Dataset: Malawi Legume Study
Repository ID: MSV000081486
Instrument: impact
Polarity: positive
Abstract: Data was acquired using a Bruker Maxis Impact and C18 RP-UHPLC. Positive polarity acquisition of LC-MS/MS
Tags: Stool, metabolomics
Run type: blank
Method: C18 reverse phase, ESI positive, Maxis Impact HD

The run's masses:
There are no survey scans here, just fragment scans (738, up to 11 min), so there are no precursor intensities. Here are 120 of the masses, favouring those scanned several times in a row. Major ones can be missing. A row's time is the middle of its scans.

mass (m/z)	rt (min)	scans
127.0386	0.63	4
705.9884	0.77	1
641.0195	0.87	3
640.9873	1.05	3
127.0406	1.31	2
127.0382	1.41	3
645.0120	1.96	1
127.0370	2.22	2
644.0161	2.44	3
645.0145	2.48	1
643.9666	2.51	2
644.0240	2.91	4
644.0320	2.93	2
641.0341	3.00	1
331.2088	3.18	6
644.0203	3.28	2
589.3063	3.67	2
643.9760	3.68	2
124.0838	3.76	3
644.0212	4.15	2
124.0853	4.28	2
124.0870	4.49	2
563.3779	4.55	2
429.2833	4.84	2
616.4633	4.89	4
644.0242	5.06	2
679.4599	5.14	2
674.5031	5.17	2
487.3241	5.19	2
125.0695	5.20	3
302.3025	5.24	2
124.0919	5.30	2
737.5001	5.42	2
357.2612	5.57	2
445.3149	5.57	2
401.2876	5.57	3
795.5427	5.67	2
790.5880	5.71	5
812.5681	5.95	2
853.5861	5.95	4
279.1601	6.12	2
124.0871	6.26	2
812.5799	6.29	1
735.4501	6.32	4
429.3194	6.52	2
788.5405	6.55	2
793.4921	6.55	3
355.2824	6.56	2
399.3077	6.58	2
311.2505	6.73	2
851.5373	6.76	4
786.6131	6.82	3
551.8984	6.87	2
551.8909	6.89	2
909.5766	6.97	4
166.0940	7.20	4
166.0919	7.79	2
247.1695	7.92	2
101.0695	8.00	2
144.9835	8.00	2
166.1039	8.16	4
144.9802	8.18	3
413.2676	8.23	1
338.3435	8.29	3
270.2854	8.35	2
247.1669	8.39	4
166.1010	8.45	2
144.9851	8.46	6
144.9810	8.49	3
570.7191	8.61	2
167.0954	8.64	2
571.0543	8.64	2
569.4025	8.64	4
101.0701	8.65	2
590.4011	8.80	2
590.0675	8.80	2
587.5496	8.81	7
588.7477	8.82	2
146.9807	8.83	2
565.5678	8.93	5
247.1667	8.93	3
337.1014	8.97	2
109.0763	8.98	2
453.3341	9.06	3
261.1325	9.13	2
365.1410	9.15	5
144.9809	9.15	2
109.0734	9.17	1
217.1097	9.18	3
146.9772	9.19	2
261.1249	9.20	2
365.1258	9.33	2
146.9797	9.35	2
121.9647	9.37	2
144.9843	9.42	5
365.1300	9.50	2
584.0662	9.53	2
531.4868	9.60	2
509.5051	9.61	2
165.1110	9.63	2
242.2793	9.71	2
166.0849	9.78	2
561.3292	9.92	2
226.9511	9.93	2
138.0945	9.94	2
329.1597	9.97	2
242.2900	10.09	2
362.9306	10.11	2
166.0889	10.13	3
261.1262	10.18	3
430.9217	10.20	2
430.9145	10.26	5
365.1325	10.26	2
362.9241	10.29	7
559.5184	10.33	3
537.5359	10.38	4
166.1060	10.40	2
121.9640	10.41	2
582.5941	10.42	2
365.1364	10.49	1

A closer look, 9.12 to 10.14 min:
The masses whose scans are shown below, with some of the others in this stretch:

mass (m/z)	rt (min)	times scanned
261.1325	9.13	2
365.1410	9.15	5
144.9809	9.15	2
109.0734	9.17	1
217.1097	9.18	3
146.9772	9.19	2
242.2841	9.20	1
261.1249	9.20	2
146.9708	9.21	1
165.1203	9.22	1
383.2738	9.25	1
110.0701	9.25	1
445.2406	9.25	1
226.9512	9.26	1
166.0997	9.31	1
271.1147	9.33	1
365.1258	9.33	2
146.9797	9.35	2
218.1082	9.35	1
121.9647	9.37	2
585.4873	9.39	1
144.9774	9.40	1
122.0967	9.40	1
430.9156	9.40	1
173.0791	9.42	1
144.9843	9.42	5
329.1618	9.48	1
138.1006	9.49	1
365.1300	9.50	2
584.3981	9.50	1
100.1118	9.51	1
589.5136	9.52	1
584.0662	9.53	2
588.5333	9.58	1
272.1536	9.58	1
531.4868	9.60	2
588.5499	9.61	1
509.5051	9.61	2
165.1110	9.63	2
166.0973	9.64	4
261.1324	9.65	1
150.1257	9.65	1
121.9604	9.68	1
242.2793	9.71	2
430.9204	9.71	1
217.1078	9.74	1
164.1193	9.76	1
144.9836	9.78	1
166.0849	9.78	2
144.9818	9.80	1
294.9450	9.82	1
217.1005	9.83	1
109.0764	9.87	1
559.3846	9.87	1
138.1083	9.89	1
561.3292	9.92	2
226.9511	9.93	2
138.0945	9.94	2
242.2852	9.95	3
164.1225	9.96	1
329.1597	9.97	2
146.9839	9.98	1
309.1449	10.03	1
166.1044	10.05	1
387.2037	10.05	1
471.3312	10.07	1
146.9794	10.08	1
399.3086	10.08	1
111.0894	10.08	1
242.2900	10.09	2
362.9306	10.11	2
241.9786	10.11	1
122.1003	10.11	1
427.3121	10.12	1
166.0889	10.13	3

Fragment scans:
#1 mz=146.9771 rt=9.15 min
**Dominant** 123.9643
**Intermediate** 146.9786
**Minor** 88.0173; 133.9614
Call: Likely inorganic or metal-containing ion. Estimated probability 0.80.

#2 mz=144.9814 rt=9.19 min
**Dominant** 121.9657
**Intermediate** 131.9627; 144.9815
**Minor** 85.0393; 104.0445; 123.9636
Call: Likely inorganic or metal-containing ion. Estimated probability 0.80.

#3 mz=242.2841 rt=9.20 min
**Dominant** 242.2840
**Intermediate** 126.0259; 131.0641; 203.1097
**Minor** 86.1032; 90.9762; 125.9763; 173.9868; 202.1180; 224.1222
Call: Best ion formula, uncertain: C16H36N+.

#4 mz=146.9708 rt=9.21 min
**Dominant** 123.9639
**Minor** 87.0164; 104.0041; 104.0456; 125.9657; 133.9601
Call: Likely inorganic or metal-containing ion. Estimated probability 0.80.

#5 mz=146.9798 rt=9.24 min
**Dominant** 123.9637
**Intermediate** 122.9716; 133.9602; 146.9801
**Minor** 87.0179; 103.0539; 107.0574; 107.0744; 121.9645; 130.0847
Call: Likely inorganic or metal-containing ion. Estimated probability 0.80.

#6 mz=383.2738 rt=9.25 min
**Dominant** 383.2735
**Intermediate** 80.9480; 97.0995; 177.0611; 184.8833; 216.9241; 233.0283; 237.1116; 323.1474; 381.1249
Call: No confident formula. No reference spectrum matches.

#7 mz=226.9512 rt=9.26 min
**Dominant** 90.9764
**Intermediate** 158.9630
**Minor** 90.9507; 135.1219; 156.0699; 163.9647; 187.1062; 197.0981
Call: Likely salt cluster ion. Estimated probability 0.97.

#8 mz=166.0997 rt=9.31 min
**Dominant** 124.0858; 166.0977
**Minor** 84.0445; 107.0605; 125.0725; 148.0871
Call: Ion C8H12N3O+, likely [M+H]+ of C8H11N3O; structure open. Estimated probability 0.81.
Peak formulas, by exact mass:
- 107.0605 C6H7N2+ (C2H5NO lost)
- 124.0858 C6H10N3+ (C2H2O lost)
- 148.0871 C8H10N3+ (H2O lost)
- 166.0977 precursor
Possible structures for C8H11N3O [M+H]+ (probability):
- 0.08 CC(=O)Nc1ccc(C)c(N)n1 (in silico)
- 0.08 N-(2,4-diaminophenyl)acetamide, CC(=O)Nc1ccc(N)cc1N
- 0.04 CC(=O)Nc1nc(N)ccc1C (in silico)
- 0.04 CC(=O)Nc1cc(C)cc(N)n1 (in silico)
- 0.76 none of these

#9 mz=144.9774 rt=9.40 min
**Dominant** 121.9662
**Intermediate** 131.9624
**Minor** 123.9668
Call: Likely inorganic or metal-containing ion. Estimated probability 0.80.

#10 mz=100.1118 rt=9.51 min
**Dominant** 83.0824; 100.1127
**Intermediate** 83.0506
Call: The ion is C6H14N+. This scan alone may not settle the call.

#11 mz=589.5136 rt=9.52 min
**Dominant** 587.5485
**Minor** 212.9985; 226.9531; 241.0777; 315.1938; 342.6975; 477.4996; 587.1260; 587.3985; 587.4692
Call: Best ion formula, uncertain: C36H70NaO4+. Another ion of the same compound would help confirm this. Some main peaks are unassigned, so the spectrum may be mixed.

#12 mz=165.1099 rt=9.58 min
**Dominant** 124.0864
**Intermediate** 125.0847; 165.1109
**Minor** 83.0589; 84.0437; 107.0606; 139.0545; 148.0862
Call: Best ion formula, uncertain: C6H14N4Na+. This spectrum alone may not be enough to confirm it. Estimated probability 0.58.
Peak formulas, by exact mass:
- 124.0864 C6H10N3+
- 165.1109 precursor

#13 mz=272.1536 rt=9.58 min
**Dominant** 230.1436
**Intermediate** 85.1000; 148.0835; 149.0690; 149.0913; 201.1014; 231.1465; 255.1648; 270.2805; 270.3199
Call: Losses from the precursor: C2H2O to 230.1436. No confident formula. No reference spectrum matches.

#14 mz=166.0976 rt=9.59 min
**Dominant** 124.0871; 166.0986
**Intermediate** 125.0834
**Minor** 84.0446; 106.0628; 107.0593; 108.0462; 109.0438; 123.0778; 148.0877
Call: Ion C8H12N3O+, likely [M+H]+ of C8H11N3O; structure open. This scan alone may not settle the call. Estimated probability 0.71.
Peak formulas, by exact mass:
- 84.0446 C4H6NO+ (C4H6N2 lost)
- 107.0593 C6H7N2+ (C2H5NO lost)
- 124.0871 C6H10N3+ (C2H2O lost)
- 148.0877 C8H10N3+ (H2O lost)
- 166.0986 precursor

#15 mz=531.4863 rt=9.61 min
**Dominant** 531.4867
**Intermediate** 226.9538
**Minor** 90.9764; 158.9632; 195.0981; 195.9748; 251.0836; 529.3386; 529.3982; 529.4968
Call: The ion is C32H64N2NaO2+. Another ion of the same compound would help confirm this.

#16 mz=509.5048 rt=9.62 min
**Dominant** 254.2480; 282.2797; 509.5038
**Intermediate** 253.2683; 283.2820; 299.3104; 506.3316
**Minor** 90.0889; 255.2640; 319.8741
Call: Likely N-[2-(tetradecanoylamino)ethyl]hexadecanamide, CCCCCCCCCCCCCCCC(=O)NCCNC(=O)CCCCCCCCCCCCC or a close isomer (C32H64N2O2, [M+H]+). Estimated probability 0.73. Likely class: Fatty Acyls. This scan alone may not settle the call.
Peak formulas, by exact mass:
- 254.2480 C16H32NO+
- 282.2797 C18H36NO+
- 509.5038 precursor

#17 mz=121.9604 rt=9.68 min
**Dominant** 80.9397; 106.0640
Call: Likely inorganic or metal-containing ion. This scan alone may not settle the call. Estimated probability 0.58.

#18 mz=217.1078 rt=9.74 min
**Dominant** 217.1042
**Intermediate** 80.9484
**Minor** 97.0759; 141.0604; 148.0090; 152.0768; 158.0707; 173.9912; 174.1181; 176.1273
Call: Likely inorganic or metal-containing ion. This scan alone may not settle the call. Estimated probability 0.73.

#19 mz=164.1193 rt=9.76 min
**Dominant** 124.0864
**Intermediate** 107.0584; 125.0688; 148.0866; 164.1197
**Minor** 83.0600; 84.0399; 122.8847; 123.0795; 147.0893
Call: Ion C9H14N3+, likely [M+H]+ of C9H13N3; structure open. Estimated probability 0.87.
Peak formulas, by exact mass:
- 83.0600 C4H7N2+ (C5H7N lost)
- 124.0864 C6H10N3+ (C3H4 lost)
- 148.0866 C8H10N3+ (CH4 lost)
- 164.1197 precursor

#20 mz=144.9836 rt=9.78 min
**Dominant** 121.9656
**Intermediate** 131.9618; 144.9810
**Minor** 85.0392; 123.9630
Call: Best ion formula, uncertain: C5H2N2NaS+. This scan alone may not settle the call. Some main peaks are unassigned, so the spectrum may be mixed.

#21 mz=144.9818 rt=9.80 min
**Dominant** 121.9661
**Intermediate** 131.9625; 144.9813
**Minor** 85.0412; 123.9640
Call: Likely inorganic or metal-containing ion. Estimated probability 0.80.

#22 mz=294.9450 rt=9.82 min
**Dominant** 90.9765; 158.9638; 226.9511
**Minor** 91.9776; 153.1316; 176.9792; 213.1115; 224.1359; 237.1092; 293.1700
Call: Likely inorganic or metal-containing ion. Estimated probability 0.80.

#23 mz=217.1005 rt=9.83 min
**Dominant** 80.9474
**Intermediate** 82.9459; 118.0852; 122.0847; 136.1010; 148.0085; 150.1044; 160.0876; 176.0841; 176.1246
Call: Likely inorganic or metal-containing ion. This scan alone may not settle the call. Estimated probability 0.72.

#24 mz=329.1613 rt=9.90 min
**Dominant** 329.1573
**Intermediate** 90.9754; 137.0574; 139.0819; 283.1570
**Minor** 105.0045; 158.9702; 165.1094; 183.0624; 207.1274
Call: Losses from the precursor: CH2O2 to 283.1570. No confident formula. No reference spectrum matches.

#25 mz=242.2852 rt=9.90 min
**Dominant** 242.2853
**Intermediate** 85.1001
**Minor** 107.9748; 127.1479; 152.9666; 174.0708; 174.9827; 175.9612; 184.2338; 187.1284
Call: Best ion formula, uncertain: C16H36N+.

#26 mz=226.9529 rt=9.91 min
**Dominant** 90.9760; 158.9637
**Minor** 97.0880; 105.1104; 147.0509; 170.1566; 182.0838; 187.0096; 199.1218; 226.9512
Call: Likely salt cluster ion. Estimated probability 0.80.

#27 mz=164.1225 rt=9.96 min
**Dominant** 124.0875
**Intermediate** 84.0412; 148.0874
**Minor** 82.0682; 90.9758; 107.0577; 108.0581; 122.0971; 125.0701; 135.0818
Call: Fragments with one fitting formula: 135.0818 C9H11O+. No confident formula. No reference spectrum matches.

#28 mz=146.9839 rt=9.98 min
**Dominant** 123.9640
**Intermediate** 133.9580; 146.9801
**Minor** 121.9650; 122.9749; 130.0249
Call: Likely inorganic or metal-containing ion. Estimated probability 0.80.

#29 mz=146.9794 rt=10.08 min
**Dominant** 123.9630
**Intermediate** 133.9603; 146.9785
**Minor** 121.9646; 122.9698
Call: Likely inorganic or metal-containing ion. Estimated probability 0.80.

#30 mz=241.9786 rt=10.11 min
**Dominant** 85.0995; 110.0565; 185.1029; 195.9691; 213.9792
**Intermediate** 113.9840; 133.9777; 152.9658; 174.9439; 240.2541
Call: Best ion formula, uncertain: C10H6Cl2NO2+. This scan alone may not settle the call.

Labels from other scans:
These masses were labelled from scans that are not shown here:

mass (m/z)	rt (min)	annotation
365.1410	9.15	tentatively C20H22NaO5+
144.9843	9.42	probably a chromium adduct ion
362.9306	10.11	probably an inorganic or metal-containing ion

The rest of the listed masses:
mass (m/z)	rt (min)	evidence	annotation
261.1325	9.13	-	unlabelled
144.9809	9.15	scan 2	probably an inorganic or metal-containing ion
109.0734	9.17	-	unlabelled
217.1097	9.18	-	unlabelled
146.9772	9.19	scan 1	probably an inorganic or metal-containing ion
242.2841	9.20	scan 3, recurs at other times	tentatively C16H36N+ (perhaps background, or a peak's tail)
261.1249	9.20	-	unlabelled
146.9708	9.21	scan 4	probably an inorganic or metal-containing ion
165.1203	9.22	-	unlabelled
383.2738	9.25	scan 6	unlabelled
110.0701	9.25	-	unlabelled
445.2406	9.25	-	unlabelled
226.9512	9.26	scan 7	probably a salt cluster ion
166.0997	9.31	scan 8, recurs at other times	probably C8H11N3O [M+H]+ (perhaps background, or a peak's tail)
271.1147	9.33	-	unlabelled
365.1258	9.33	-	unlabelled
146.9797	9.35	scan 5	probably an inorganic or metal-containing ion
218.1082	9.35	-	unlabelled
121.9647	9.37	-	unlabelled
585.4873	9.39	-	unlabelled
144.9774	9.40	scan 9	probably an inorganic or metal-containing ion
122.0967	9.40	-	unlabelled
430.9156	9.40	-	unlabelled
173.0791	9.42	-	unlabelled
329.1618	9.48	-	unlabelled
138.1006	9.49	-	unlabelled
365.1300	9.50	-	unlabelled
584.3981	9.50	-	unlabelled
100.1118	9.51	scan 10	probably C6H14N+
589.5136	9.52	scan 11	tentatively C36H70NaO4+ (the spectrum may be mixed)
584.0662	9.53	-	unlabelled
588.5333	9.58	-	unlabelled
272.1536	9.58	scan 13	unlabelled
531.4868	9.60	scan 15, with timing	probably [M+Na]+ of the molecule that gives 509.5051 (C32H64N2O2), usually a lab contaminant
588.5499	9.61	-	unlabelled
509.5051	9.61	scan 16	likely N-[2-(tetradecanoylamino)ethyl]hexadecanamide or an isomer, C32H64N2O2 [M+H]+, usually a lab contaminant
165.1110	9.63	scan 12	tentatively C6H14N4Na+
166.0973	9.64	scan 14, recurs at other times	probably C8H11N3O [M+H]+ (perhaps background, or a peak's tail)
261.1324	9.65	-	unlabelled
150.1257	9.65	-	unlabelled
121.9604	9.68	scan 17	probably an inorganic or metal-containing ion
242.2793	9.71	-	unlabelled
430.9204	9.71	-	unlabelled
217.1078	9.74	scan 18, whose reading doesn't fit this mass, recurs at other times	unlabelled (perhaps background, or a peak's tail)
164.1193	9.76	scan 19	probably C9H13N3 [M+H]+
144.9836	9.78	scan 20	tentatively C5H2N2NaS+ (the spectrum may be mixed)
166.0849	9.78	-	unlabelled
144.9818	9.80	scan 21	probably an inorganic or metal-containing ion
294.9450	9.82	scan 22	probably an inorganic or metal-containing ion
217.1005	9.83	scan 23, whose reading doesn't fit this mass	unlabelled
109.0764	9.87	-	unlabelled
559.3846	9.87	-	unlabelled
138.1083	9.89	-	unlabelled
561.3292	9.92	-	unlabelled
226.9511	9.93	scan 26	probably a salt cluster ion
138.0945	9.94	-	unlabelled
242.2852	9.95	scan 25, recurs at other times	tentatively C16H36N+ (perhaps background, or a peak's tail)
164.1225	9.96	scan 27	unlabelled
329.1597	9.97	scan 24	unlabelled
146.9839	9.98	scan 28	probably an inorganic or metal-containing ion
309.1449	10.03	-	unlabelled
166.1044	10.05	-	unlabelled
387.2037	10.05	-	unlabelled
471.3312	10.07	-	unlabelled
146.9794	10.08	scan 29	probably an inorganic or metal-containing ion
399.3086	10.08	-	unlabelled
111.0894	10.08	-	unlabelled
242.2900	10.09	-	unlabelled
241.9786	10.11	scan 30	tentatively C10H6Cl2NO2+
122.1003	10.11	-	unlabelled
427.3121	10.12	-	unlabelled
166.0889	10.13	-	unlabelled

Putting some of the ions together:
- At 9.61 min, 2 masses probably come from one molecule, likely N-[2-(tetradecanoylamino)ethyl]hexadecanamide or an isomer (C32H64N2O2), usually a lab contaminant: 509.5051 [M+H]+ and 531.4868 [M+Na]+.